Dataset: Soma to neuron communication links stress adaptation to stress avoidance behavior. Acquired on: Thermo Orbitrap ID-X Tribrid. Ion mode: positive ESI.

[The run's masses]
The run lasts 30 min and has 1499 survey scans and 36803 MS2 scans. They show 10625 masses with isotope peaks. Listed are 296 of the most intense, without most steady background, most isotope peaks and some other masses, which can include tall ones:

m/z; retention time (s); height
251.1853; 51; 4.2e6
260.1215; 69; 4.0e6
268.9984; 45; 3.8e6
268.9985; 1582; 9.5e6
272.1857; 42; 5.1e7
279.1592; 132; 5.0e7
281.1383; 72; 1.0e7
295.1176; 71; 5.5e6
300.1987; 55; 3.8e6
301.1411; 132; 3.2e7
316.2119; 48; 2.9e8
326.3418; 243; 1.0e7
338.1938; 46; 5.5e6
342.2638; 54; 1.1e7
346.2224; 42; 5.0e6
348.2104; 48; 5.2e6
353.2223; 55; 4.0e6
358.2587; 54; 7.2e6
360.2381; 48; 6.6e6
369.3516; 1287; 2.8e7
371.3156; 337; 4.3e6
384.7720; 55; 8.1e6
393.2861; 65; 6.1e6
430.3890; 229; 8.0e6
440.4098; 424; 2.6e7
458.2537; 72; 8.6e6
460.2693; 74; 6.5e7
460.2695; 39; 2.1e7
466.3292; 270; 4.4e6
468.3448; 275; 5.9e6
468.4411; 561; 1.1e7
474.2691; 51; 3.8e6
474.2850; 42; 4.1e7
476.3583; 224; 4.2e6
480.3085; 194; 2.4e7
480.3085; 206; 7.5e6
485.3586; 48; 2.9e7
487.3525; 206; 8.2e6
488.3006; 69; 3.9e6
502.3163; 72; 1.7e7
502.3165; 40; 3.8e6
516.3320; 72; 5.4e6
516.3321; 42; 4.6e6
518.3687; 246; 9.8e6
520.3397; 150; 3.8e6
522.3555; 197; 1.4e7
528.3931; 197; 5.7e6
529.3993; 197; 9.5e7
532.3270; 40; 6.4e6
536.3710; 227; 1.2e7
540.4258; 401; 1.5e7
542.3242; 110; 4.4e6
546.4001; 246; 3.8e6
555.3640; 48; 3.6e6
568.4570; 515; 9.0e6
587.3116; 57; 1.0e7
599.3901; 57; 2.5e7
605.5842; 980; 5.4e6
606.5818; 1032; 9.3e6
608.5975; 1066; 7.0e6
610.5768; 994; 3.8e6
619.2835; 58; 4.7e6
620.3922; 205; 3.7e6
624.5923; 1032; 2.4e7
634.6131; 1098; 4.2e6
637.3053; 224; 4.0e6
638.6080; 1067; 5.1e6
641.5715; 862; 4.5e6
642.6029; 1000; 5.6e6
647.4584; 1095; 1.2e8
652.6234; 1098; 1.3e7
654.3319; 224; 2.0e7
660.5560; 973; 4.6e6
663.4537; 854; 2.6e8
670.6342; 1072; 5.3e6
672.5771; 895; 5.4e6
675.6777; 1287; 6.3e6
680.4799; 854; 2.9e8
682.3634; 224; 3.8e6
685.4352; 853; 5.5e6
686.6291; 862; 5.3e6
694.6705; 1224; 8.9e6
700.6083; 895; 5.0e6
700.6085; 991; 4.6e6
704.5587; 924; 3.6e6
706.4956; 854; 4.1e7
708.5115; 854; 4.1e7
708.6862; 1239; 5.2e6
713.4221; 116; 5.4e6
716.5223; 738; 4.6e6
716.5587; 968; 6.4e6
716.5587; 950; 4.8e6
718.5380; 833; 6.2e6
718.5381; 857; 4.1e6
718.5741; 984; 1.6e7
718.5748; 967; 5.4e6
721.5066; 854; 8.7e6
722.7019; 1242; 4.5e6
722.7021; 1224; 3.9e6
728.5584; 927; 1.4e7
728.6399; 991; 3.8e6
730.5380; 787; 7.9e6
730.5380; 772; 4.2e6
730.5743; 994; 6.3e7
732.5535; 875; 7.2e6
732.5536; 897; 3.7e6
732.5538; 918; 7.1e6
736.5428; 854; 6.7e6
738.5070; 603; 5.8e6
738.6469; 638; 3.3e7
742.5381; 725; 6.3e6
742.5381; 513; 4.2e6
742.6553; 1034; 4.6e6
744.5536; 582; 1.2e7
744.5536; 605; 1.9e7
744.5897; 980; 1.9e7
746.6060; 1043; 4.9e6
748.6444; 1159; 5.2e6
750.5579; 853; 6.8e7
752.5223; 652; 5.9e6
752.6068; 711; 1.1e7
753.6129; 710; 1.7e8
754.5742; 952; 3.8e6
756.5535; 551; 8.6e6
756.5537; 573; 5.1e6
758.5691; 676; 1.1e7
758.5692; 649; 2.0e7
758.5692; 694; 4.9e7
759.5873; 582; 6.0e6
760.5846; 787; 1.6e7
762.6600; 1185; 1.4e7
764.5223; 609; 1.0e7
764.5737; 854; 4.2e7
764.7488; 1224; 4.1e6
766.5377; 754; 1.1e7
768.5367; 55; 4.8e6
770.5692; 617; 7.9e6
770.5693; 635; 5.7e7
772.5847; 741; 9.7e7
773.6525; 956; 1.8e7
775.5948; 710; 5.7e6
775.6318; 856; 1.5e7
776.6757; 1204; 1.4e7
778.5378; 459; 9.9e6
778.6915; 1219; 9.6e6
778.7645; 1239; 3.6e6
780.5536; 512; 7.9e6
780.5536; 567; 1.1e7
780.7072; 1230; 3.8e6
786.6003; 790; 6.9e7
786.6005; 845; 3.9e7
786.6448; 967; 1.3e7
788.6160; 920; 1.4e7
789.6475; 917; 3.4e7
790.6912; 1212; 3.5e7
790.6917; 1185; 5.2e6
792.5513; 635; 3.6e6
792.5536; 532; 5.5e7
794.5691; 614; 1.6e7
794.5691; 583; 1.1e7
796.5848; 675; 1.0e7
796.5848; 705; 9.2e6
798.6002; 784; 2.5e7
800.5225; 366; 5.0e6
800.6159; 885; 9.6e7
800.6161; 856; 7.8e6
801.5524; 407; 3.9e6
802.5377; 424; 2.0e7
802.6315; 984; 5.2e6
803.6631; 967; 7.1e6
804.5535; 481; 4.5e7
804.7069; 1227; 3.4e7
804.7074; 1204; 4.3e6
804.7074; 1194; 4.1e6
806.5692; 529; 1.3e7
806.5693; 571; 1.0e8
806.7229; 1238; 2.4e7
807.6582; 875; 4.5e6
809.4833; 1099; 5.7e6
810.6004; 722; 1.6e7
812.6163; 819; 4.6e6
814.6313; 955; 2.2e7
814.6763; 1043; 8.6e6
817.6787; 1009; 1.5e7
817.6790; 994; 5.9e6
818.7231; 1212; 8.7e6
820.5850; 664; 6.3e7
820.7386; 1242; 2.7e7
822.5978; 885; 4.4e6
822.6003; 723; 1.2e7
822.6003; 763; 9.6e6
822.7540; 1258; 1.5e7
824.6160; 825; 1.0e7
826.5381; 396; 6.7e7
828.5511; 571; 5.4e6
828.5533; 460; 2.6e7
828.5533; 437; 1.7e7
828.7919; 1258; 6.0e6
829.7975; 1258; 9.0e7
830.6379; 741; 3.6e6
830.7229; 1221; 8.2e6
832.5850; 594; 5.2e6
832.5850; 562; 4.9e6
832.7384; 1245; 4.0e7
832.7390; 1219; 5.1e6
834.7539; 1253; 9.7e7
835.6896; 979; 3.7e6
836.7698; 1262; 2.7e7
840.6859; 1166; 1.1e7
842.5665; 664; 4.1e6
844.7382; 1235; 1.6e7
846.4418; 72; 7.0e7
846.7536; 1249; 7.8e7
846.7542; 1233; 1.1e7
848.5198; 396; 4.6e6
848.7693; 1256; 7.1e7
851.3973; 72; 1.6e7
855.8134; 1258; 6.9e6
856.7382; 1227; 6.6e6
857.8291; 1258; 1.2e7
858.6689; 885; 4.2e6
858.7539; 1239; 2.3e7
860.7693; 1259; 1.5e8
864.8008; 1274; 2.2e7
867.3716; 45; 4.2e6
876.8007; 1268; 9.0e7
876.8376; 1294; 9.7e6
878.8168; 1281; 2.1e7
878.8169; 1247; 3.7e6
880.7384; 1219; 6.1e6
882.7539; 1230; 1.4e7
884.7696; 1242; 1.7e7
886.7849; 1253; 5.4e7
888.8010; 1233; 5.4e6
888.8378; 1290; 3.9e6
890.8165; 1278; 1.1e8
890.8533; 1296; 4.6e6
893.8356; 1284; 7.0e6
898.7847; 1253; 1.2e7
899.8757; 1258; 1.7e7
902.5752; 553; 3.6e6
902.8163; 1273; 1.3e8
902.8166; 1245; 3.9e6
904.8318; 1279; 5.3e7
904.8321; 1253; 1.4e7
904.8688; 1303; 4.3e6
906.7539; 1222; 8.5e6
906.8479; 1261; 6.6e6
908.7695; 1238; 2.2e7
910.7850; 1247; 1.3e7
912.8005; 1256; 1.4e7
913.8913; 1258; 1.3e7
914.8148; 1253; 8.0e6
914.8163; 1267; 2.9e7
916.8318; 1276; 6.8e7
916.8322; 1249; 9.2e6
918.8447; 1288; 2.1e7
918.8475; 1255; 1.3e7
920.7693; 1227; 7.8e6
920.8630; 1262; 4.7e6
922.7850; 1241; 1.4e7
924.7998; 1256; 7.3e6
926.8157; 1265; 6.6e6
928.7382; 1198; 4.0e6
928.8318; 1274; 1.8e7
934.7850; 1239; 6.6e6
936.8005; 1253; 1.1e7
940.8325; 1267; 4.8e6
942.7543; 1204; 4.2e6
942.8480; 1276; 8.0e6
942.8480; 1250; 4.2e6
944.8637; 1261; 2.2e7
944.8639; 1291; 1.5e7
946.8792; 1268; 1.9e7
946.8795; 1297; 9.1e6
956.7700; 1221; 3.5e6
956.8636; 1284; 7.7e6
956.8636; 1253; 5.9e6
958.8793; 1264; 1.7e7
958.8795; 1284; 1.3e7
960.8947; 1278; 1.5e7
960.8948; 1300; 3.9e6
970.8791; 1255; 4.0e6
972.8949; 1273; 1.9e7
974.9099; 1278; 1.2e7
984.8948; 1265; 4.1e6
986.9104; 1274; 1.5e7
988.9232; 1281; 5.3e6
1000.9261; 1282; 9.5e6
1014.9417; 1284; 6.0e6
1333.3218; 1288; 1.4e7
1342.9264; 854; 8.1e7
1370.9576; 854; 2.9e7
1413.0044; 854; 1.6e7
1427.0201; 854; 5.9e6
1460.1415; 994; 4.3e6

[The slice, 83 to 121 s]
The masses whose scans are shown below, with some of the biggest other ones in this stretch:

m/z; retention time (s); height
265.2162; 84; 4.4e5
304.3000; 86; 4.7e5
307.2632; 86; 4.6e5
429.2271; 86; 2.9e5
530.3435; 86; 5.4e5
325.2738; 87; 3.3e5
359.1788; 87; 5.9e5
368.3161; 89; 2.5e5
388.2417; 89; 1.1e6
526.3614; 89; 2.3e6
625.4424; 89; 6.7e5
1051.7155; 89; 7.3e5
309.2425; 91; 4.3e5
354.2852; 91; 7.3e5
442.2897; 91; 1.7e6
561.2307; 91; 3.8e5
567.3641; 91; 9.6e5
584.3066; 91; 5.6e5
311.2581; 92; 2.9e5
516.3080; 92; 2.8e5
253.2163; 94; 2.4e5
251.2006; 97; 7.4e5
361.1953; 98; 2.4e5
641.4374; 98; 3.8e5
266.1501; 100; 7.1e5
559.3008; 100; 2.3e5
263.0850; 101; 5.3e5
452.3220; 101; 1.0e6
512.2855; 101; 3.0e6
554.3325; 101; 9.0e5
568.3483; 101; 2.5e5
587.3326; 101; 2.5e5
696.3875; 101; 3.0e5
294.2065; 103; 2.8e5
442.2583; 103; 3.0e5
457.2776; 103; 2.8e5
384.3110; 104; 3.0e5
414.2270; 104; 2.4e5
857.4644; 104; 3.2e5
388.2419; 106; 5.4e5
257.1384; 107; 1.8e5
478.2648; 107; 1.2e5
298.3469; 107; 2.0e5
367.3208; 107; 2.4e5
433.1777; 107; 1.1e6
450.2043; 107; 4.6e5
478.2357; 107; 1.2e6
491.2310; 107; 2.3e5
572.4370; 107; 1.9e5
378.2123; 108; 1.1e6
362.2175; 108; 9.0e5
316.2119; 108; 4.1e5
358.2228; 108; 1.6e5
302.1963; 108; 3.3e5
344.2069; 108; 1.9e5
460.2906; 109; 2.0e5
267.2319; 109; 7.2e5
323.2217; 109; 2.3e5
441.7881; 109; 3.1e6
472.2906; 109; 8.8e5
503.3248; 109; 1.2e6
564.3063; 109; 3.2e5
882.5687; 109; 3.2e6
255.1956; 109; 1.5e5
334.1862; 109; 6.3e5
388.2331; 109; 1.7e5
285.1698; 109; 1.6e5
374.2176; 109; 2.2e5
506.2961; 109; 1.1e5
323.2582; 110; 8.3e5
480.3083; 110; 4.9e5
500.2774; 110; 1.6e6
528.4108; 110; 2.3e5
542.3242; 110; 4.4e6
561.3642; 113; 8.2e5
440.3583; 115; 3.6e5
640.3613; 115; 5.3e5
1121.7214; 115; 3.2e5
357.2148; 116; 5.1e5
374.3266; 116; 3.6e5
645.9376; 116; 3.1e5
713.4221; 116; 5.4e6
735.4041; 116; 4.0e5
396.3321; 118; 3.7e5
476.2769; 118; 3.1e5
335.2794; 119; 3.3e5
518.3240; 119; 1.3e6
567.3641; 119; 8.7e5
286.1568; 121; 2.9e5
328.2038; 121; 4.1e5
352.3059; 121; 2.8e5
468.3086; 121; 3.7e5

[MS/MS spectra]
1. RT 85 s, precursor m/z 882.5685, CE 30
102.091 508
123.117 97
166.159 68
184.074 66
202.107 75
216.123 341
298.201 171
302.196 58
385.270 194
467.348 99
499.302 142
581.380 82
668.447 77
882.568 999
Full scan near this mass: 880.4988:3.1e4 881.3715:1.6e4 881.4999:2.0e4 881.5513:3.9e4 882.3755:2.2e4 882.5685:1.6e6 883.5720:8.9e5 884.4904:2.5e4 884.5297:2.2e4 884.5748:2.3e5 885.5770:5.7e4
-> Small ions: 166.159 C11H20N+, 123.117 C9H15+, 102.091 C5H12NO+.

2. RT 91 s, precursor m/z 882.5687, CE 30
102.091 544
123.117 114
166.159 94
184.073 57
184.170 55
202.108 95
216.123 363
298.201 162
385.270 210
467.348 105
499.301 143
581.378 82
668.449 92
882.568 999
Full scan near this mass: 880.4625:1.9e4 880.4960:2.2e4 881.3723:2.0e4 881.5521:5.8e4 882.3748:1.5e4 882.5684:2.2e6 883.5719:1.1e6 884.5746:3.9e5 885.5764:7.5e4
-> Small ions: 166.159 C11H20N+, 123.117 C9H15+, 102.091 C5H12NO+.

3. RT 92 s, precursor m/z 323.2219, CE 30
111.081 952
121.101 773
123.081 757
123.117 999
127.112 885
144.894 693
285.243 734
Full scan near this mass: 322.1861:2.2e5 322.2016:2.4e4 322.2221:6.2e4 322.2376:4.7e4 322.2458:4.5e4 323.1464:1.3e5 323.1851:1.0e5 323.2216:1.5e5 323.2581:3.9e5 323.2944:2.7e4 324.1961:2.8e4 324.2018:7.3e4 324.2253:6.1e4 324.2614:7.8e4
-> Tentative composition C19H31O4+. (p = 0.64) The spectrum may be mixed.
Annotated peaks: 111.081 C7H11O+ | 121.101 C9H13+ | 123.081 C8H11O+ | 123.117 C9H15+ | 127.112 C8H15O+ loss of C11H16O3

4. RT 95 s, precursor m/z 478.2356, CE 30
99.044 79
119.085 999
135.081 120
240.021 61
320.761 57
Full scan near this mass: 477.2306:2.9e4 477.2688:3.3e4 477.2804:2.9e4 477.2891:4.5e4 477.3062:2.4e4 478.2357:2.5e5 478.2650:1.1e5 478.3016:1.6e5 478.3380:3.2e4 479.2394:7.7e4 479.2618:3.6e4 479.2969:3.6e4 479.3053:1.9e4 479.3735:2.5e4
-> Small ions: 135.081 C9H11O+, 119.085 C9H11+, 99.044 C5H7O2+. Tentative formulas, best first: C25H37NO6P+ 0.44. The spectrum may be mixed.

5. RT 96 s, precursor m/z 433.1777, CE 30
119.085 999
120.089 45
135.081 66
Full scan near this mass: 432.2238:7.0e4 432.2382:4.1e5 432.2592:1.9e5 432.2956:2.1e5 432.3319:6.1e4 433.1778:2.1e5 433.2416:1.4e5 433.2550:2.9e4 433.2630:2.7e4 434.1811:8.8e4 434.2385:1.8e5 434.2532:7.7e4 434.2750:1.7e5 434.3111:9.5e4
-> Small ions: 135.081 C9H11O+, 119.085 C9H11+. The spectrum may be mixed.

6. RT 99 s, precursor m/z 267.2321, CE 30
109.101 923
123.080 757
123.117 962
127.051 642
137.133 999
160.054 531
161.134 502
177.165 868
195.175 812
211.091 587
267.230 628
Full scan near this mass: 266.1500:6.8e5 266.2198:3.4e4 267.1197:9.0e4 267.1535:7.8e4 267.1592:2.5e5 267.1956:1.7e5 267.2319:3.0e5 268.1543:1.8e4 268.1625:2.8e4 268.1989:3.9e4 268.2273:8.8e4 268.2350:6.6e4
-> The ion is C17H31O2+. (p = 0.95).
Candidates for C17H30O2 [M+H]+, with the chance of each: 0.46 Hydroprene, CCOC(=O)C=C(C)C=CCC(C)CCCC(C)C | 0.03 CC(C)C1OCC(C)C2(CC3CCC2(C)C3(C)C)O1 | 0.03 ethyl 3,7,11-trimethyldodeca-3,4-dienoate, CCOC(=O)CC(C)=C=CCC(C)CCCC(C)C | 0.48 other
Annotated peaks: 109.101 C8H13+ loss of C9H18O2 | 123.080 C8H11O+ loss of C9H20O | 123.117 C9H15+ loss of C8H16O2 | 137.133 C10H17+ loss of C7H14O2 | 195.175 C13H23O+ loss of C4H8O | 267.230 C17H31O2+ precursor

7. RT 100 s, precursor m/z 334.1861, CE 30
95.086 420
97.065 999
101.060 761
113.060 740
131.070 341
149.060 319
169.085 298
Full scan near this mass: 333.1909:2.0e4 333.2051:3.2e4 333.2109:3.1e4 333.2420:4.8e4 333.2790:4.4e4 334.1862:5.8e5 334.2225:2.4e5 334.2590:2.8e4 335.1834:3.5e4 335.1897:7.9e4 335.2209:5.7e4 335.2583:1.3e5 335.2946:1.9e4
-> The ion is C15H28NO7+. (p = 0.97).
Annotated peaks: 95.086 C7H11+ | 97.065 C6H9O+ | 101.060 C5H9O2+ | 113.060 C6H9O2+ | 131.070 C6H11O3+ | 149.060 C9H9O2+ | 169.085 C9H13O3+ loss of C6H15NO4

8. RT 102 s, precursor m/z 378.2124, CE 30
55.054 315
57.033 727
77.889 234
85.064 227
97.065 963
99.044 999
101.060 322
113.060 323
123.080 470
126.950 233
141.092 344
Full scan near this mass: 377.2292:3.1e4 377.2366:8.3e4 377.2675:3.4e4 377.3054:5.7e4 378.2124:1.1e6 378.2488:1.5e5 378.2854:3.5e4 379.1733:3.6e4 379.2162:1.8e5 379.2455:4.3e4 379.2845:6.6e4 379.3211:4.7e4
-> C17H32NO8+; most likely C17H28O8 as [M+NH4]+. No structure assigned. (p = 0.91).
Candidates for C17H28O8 [M+NH4]+, with the chance of each: 0.29 C(OCC(COCC1CO1)(COCC1CO1)COCC1CO1)C1CO1 | 0.05 CCC(=O)OCC(COC(=O)CC)(COC(=O)CC)COC(=O)CC | 0.66 other
Annotated peaks: 55.054 C4H7+ | 57.033 C3H5O+ | 85.064 C5H9O+ | 97.065 C6H9O+ | 99.044 C5H7O2+ | 101.060 C5H9O2+ | 113.060 C6H9O2+ | 123.080 C8H11O+

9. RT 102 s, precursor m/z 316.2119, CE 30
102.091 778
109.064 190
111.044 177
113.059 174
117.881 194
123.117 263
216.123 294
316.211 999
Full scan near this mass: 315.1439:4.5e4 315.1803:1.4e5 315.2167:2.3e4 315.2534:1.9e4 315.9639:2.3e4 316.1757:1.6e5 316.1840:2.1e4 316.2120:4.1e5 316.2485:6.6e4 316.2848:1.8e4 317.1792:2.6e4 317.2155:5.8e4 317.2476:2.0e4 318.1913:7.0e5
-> Tentative composition C16H30NO5+. (p = 0.89).
Candidates for C16H29NO5 [M+H]+, with the chance of each: 0.22 COC(=O)CCC(=O)OCCN1C(C)(C)CC(O)CC1(C)C | 0.78 other
Annotated peaks: 102.091 C5H12NO+ | 109.064 C7H9O+ | 111.044 C6H7O2+ | 113.059 C6H9O2+ | 123.117 C9H15+ loss of C7H15NO5 | 216.123 C10H18NO4+ loss of C6H12O | 316.211 C16H30NO5+ precursor

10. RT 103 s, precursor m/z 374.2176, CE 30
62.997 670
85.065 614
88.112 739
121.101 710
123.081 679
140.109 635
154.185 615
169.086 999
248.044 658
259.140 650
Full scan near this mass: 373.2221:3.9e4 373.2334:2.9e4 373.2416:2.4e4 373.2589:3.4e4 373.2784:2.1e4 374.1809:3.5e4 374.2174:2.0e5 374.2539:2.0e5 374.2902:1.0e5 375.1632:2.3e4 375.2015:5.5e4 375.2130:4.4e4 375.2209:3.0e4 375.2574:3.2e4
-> Tentative composition C18H32NO7+. A better scan would help confirm this. (p = 0.84) The spectrum may be mixed.
Annotated peaks: 85.065 C5H9O+ | 88.112 C5H14N+ | 121.101 C9H13+ | 123.081 C8H11O+ | 169.086 C9H13O3+

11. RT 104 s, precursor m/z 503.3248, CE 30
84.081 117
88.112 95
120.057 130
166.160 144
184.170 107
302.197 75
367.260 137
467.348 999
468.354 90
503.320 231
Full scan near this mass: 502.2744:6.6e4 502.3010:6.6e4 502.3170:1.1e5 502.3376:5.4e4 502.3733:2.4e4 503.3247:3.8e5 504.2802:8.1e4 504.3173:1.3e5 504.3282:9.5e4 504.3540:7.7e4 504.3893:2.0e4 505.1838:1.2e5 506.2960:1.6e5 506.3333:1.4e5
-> Losses from the precursor: HCl to 467.348. Small ions: 88.112 C5H14N+, 84.081 C5H10N+. Tentative formulas, best first: C26H48ClN2O5+ 0.09.

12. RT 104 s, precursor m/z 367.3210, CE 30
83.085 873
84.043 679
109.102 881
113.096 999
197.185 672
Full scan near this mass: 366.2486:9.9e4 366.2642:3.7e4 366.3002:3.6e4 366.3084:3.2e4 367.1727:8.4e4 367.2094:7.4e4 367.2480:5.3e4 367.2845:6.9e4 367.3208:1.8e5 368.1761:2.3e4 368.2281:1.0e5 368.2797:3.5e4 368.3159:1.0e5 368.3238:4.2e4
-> Tentative composition C23H43O3+. A better scan would help confirm this. (p = 0.81) The spectrum may be mixed.
Annotated peaks: 83.085 C6H11+ | 109.102 C8H13+ | 113.096 C7H13O+

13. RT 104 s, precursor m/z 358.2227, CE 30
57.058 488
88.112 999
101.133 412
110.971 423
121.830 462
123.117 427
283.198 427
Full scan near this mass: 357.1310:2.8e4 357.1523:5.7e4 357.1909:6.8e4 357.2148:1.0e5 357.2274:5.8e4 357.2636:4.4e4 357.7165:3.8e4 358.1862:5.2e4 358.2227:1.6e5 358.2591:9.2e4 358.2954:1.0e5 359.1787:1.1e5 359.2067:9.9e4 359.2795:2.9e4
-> Tentative composition C18H32NO6+. A better scan would help confirm this. (p = 0.88) The spectrum may be mixed.
Annotated peaks: 88.112 C5H14N+ | 123.117 C9H15+

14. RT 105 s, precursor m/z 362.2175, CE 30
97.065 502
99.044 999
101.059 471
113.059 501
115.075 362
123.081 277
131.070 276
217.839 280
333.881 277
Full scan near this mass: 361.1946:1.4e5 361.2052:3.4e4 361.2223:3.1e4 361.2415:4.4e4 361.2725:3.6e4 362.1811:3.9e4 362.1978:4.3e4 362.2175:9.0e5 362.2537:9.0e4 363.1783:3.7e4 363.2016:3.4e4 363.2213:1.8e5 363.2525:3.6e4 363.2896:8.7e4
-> The ion is C17H32NO7+. (p = 0.97).
Annotated peaks: 97.065 C6H9O+ | 99.044 C5H7O2+ | 101.059 C5H9O2+ | 113.059 C6H9O2+ | 115.075 C6H11O2+ | 123.081 C8H11O+ | 131.070 C6H11O3+

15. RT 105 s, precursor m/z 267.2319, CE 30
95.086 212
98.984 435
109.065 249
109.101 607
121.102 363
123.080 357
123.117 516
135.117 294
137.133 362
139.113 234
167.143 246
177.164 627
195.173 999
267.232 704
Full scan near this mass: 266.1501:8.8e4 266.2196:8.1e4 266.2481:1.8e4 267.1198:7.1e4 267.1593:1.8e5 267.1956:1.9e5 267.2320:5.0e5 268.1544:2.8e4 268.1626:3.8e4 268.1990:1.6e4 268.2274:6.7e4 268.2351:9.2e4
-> The ion is C17H31O2+. (p = 1.00).
Annotated peaks: 95.086 C7H11+ loss of C10H20O2 | 109.065 C7H9O+ loss of C10H22O | 109.101 C8H13+ loss of C9H18O2 | 121.102 C9H13+ loss of C8H18O2 | 123.080 C8H11O+ loss of C9H20O | 123.117 C9H15+ loss of C8H16O2 | 135.117 C10H15+ loss of C7H16O2 | 137.133 C10H17+ loss of C7H14O2 | 167.143 C11H19O+ loss of C6H12O | 177.164 C13H21+ loss of C4H10O2 | 195.173 C13H23O+ loss of C4H8O | 267.232 C17H31O2+ precursor

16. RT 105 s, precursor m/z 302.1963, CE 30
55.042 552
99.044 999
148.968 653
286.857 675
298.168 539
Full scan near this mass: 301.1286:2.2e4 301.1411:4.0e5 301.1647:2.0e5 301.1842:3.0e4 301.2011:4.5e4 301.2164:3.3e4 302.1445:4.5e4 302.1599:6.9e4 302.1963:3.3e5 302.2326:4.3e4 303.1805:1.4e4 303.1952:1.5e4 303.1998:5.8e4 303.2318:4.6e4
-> The ion is C15H28NO5+. A better scan would help confirm this.

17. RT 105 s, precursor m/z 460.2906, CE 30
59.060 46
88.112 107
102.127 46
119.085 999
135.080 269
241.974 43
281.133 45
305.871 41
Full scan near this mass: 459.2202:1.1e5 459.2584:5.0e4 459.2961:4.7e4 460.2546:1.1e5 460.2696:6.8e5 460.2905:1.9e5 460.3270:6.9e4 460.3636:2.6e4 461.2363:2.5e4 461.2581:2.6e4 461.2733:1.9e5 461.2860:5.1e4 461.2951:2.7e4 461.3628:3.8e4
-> Small ions: 135.080 C9H11O+, 119.085 C9H11+, 88.112 C5H14N+. The spectrum may be mixed.

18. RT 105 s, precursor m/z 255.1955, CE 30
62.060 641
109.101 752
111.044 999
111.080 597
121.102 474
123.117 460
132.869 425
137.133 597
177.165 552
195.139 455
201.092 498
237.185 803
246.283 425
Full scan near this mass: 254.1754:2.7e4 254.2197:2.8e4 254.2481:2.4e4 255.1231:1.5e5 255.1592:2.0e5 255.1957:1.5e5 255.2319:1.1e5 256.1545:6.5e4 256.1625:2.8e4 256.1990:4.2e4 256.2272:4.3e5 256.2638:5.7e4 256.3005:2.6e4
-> The ion is C15H27O3+. (p = 0.96).
Annotated peaks: 109.101 C8H13+ loss of C7H14O3 | 111.044 C6H7O2+ loss of C9H20O | 111.080 C7H11O+ loss of C8H16O2 | 121.102 C9H13+ loss of C6H14O3 | 123.117 C9H15+ loss of C6H12O3 | 137.133 C10H17+ loss of C5H10O3 | 237.185 C15H25O2+ loss of H2O

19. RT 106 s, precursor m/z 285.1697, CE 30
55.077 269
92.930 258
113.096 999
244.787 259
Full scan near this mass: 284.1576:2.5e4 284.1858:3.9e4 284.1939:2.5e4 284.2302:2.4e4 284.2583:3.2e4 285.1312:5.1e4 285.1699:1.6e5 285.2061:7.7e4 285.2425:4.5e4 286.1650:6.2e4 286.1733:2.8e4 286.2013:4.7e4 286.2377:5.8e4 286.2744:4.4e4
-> The ion is C15H25O5+. A better scan would help confirm this. (p = 0.98) The spectrum may be mixed.
Candidates for C15H24O5 [M+H]+, with the chance of each: 0.08 Dihydroartemisinin, CC1CCC2C(C)C(O)OC3OC4(C)CCC1C32OO4 | 0.03 O=C(OCC1CCCC(O)C1)OCC1CCC2OC2C1 | 0.89 other
Annotated peaks: 113.096 C7H13O+ loss of C8H12O4

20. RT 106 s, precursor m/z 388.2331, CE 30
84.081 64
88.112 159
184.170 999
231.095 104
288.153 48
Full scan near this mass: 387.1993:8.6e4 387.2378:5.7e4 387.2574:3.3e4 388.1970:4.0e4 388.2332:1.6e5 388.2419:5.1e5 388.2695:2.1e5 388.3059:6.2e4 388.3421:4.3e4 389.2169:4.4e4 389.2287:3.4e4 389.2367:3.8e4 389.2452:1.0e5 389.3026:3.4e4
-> Tentative composition C19H34NO7+. A better scan would help confirm this. (p = 0.84) The spectrum may be mixed.
Annotated peaks: 84.081 C5H10N+ | 88.112 C5H14N+ | 184.170 C11H22NO+

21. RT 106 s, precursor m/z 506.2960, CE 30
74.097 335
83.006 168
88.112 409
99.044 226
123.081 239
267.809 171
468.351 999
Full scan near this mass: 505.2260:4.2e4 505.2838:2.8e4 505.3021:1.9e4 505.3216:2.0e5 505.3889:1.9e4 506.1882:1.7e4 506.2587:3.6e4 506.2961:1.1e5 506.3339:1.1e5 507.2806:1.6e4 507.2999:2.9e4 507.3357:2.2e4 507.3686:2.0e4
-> Small ions: 99.044 C5H7O2+, 88.112 C5H14N+, 74.097 C4H12N+. The spectrum may be mixed.

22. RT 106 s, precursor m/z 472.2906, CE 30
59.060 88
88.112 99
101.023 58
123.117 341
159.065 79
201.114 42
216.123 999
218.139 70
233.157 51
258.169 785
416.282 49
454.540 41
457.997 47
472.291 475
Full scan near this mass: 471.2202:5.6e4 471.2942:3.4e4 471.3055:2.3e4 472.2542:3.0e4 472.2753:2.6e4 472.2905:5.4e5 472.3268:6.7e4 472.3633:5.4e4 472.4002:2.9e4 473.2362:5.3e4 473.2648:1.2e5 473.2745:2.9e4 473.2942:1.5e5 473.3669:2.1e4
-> Small ions: 123.117 C9H15+, 101.023 C4H5O3+, 88.112 C5H14N+, 59.060 C2H7N2+.

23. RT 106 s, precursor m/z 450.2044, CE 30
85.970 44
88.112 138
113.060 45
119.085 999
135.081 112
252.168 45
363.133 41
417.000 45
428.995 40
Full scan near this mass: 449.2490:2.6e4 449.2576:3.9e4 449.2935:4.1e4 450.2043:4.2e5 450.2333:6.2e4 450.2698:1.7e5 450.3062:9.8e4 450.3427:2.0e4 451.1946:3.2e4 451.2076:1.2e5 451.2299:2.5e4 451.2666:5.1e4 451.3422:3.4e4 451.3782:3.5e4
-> Small ions: 119.085 C9H11+, 88.112 C5H14N+.

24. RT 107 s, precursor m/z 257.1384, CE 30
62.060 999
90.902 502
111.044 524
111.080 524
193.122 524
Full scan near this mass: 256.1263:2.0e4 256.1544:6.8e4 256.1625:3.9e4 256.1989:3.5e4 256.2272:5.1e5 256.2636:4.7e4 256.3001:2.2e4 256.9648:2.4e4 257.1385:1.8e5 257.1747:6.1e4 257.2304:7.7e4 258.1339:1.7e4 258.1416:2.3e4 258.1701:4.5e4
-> The ion is C13H21O5+. Another ion of the same compound would help confirm this. (p = 0.96) The spectrum may be mixed.
Annotated peaks: 111.044 C6H7O2+ loss of C7H14O3 | 111.080 C7H11O+ loss of C6H10O4 | 193.122 C12H17O2+ loss of CH2O2 + H2O

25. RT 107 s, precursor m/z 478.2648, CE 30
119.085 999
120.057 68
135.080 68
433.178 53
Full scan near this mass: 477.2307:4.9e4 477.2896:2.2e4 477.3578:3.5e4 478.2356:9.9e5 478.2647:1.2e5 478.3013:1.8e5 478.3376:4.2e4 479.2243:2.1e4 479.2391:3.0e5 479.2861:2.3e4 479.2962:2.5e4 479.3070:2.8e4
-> Tentative formulas, best first: C22H40NO10+ 0.57. If right, neutral C22H36O10, [M+NH4]+. If C22H40NO10+: fragment formulas: 135.080 C9H11O+, 119.085 C9H11+. The spectrum may be mixed.

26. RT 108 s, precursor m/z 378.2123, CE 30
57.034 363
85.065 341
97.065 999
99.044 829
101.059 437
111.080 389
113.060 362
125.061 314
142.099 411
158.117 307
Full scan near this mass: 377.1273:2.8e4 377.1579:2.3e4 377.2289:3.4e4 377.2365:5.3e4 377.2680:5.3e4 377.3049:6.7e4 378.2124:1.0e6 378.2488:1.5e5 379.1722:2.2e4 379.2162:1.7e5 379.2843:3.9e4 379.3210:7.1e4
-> The ion is C17H32NO8+. (p = 0.98).
Annotated peaks: 57.034 C3H5O+ | 85.065 C5H9O+ | 97.065 C6H9O+ | 99.044 C5H7O2+ | 101.059 C5H9O2+ | 111.080 C7H11O+ | 113.060 C6H9O2+ | 158.117 C8H16NO2+

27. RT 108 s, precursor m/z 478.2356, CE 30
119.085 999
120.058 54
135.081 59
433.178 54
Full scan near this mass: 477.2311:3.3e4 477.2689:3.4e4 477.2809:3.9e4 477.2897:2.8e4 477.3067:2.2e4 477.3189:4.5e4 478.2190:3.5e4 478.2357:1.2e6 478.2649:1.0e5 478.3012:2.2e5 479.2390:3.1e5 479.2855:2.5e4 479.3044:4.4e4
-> Small ions: 135.081 C9H11O+, 119.085 C9H11+. Tentative formulas, best first: C26H37ClNO5+ 0.13.

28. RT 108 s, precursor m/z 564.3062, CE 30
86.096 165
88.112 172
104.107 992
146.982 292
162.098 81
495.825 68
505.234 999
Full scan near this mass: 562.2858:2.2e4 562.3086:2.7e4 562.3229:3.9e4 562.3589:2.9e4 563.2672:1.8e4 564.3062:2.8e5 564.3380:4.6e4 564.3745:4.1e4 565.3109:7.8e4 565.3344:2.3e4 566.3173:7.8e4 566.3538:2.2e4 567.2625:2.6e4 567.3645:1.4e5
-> The ion is C28H48NNaO7P+. (p = 1.00). Likely class: Glycerophospholipids.
Annotated peaks: 86.096 C5H12N+ | 88.112 C5H14N+ | 104.107 C5H14NO+ | 146.982 C2H5NaO4P+

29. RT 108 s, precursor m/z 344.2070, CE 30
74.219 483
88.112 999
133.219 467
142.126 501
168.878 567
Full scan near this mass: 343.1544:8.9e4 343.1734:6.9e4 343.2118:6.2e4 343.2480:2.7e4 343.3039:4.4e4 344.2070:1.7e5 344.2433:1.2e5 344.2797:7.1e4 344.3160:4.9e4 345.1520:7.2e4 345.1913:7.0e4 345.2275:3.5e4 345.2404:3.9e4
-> Tentative composition C17H30NO6+. Another ion of the same compound would help confirm this. Some main peaks are unassigned, so the spectrum may be mixed. The spectrum may be mixed.

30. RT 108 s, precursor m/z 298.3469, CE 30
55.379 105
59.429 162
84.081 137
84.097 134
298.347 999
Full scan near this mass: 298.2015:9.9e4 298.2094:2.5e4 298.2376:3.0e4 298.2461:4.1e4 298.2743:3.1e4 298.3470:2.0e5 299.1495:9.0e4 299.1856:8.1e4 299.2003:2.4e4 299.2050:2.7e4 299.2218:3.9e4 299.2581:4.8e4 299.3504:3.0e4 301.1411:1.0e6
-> Tentative composition C20H44N+. A better scan would help confirm this. The spectrum may be mixed.

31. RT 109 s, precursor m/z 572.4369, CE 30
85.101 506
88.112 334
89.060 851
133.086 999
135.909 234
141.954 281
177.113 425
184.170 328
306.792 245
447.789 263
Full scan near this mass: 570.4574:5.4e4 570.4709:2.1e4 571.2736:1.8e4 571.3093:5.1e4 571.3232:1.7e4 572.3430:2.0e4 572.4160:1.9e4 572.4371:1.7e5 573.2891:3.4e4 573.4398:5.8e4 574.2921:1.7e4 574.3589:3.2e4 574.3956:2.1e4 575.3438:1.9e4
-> Tentative composition C28H62NO10+. (p = 0.69).
Annotated peaks: 85.101 C6H13+ | 89.060 C4H9O2+ | 133.086 C6H13O3+ | 184.170 C11H22NO+

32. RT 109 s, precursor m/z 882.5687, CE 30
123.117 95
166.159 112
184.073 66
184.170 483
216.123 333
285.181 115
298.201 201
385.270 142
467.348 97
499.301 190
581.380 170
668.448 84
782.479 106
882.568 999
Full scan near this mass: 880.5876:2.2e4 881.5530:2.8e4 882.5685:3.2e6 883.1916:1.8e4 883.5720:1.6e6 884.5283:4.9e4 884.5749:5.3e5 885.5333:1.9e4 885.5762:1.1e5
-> Small ions: 166.159 C11H20N+, 123.117 C9H15+.

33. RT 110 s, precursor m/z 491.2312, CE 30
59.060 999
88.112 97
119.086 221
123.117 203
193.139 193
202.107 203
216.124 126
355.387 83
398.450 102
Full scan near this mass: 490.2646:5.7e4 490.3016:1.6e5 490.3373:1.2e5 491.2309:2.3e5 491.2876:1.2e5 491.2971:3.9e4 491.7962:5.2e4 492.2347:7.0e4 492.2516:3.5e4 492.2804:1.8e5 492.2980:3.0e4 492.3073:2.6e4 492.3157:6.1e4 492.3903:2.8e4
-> Small ions: 123.117 C9H15+, 119.086 C9H11+, 88.112 C5H14N+, 59.060 C2H7N2+. The spectrum may be mixed.

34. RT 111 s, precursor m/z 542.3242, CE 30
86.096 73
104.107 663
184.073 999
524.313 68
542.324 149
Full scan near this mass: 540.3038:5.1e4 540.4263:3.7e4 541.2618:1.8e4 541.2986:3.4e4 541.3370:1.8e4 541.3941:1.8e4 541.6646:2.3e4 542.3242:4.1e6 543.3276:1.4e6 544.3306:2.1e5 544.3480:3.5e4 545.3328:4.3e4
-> Level 3: LPC 20:5 | C28H48NO7P | [M+H]+.
Annotated peaks: 86.096 C5H12N+ | 104.107 C5H14NO+ | 184.073 C5H15NO4P+ | 524.313 C28H47NO6P+ loss of H2O | 542.324 C28H49NO7P+ precursor

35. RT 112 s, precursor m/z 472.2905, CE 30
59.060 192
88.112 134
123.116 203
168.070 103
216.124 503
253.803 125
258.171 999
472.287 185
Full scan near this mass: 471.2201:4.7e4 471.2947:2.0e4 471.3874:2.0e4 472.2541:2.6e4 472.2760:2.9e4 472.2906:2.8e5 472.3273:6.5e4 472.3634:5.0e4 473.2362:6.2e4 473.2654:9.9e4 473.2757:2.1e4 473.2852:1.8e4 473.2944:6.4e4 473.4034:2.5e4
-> Small ions: 123.116 C9H15+, 88.112 C5H14N+, 59.060 C2H7N2+.

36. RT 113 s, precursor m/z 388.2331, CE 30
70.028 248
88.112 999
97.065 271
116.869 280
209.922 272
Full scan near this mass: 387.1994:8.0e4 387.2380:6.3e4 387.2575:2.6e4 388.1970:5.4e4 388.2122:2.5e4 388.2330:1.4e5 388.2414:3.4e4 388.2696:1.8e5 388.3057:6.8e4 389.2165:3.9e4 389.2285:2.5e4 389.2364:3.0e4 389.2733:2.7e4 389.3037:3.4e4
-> Small ions: 97.065 C6H9O+, 88.112 C5H14N+, 70.028 C3H4NO+. The spectrum may be mixed.

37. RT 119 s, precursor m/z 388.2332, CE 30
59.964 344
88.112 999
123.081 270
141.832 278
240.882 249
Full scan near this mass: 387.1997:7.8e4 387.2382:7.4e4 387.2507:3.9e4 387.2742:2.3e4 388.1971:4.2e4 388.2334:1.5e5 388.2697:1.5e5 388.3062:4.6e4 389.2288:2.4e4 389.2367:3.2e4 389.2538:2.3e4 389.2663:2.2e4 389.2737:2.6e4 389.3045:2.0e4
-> Tentative composition C19H34NO7+. Another ion of the same compound would help confirm this. (p = 0.58) The spectrum may be mixed.
Annotated peaks: 88.112 C5H14N+ | 123.081 C8H11O+

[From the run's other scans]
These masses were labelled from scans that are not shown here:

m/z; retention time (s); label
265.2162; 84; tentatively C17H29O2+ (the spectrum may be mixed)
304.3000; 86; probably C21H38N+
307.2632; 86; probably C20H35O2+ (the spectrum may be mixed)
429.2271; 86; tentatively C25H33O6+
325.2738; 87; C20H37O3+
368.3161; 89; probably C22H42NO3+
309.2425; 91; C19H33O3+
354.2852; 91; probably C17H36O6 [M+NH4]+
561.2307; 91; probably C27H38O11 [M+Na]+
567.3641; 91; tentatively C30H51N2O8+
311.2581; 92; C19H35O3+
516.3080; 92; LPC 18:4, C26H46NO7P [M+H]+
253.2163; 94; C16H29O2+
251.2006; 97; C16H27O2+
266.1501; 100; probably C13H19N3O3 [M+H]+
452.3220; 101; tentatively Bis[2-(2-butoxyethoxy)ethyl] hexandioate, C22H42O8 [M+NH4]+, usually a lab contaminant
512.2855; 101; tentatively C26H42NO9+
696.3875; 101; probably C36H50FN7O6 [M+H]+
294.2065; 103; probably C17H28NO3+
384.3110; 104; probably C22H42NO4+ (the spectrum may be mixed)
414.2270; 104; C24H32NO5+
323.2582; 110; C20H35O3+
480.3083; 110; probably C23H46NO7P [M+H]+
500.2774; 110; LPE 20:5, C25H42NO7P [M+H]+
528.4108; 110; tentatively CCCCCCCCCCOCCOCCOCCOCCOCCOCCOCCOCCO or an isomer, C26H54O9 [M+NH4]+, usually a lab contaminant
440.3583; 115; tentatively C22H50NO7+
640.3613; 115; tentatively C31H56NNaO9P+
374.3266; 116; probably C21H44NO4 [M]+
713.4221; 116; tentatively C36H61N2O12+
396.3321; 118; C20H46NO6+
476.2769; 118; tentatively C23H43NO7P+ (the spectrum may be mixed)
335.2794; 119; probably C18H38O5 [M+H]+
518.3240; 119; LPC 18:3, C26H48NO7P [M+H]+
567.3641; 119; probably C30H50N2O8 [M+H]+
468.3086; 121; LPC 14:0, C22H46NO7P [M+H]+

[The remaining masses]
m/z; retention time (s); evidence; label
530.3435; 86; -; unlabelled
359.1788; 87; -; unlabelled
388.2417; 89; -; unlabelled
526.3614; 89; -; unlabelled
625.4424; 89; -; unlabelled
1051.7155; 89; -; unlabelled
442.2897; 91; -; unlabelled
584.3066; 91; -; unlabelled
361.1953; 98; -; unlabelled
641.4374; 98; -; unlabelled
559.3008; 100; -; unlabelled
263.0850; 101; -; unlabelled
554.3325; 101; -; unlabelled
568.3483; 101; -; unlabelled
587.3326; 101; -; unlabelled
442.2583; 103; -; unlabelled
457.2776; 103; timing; probably [M+Na]+ of the molecule that gives 452.3220 (tentatively Bis[2-(2-butoxyethoxy)ethyl] hexandioate), usually a lab contaminant
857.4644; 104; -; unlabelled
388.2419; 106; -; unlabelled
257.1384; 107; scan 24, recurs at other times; probably C13H21O5+ (the spectrum may be mixed) (perhaps background, or a peak's tail)
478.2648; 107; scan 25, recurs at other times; unlabelled (perhaps background, or a peak's tail)
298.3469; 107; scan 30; tentatively C20H44N+ (the spectrum may be mixed)
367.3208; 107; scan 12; tentatively C23H43O3+ (the spectrum may be mixed)
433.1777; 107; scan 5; unlabelled
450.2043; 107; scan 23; unlabelled
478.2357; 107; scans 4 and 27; unlabelled
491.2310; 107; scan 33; unlabelled
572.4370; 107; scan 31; tentatively C28H62NO10+
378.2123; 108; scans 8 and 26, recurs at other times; probably C17H28O8 [M+NH4]+ (perhaps background, or a peak's tail)
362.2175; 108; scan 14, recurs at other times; C17H32NO7+ (perhaps background, or a peak's tail)
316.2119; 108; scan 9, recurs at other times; tentatively C16H30NO5+ (perhaps background, or a peak's tail)
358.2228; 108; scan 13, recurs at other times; tentatively C18H32NO6+ (the spectrum may be mixed) (perhaps background, or a peak's tail)
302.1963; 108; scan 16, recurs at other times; probably C15H28NO5+ (perhaps background, or a peak's tail)
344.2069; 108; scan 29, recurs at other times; tentatively C17H30NO6+ (the spectrum may be mixed) (perhaps background, or a peak's tail)
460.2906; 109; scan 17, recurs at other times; unlabelled (perhaps background, or a peak's tail)
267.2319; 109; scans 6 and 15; C17H31O2+
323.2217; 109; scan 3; tentatively C19H31O4+ (the spectrum may be mixed)
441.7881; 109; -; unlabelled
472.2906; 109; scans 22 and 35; unlabelled
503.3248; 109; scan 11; unlabelled
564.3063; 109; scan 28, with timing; probably [M+Na]+ of the molecule that gives 542.3242 (LPC 20:5)
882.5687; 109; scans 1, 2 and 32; unlabelled
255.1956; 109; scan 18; C15H27O3+
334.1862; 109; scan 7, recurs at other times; C15H28NO7+ (perhaps background, or a peak's tail)
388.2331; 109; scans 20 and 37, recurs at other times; tentatively C19H34NO7+ (the spectrum may be mixed) (perhaps background, or a peak's tail)
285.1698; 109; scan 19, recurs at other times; probably C15H25O5+ (the spectrum may be mixed) (perhaps background, or a peak's tail)
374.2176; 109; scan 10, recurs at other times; tentatively C18H32NO7+ (the spectrum may be mixed) (perhaps background, or a peak's tail)
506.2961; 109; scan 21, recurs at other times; unlabelled (perhaps background, or a peak's tail)
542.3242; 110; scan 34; LPC 20:5, C28H48NO7P [M+H]+
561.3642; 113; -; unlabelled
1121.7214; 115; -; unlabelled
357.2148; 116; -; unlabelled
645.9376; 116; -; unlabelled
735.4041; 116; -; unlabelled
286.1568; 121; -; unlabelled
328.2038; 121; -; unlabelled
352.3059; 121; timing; probably [M+NH4]+ of the molecule that gives 335.2794 (C18H38O5)

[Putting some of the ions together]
- At 101 s, 2 masses probably come from one molecule, tentatively Bis[2-(2-butoxyethoxy)ethyl] hexandioate (C22H42O8), usually a lab contaminant: 452.3220 [M+NH4]+ and 457.2776 [M+Na]+.
- At 110 s, 2 masses probably come from one molecule, LPC 20:5 (C28H48NO7P): 542.3242 [M+H]+ and 564.3063 [M+Na]+.
- At 119 s, 2 masses probably come from one molecule, C18H38O5: 335.2794 [M+H]+ and 352.3059 [M+NH4]+.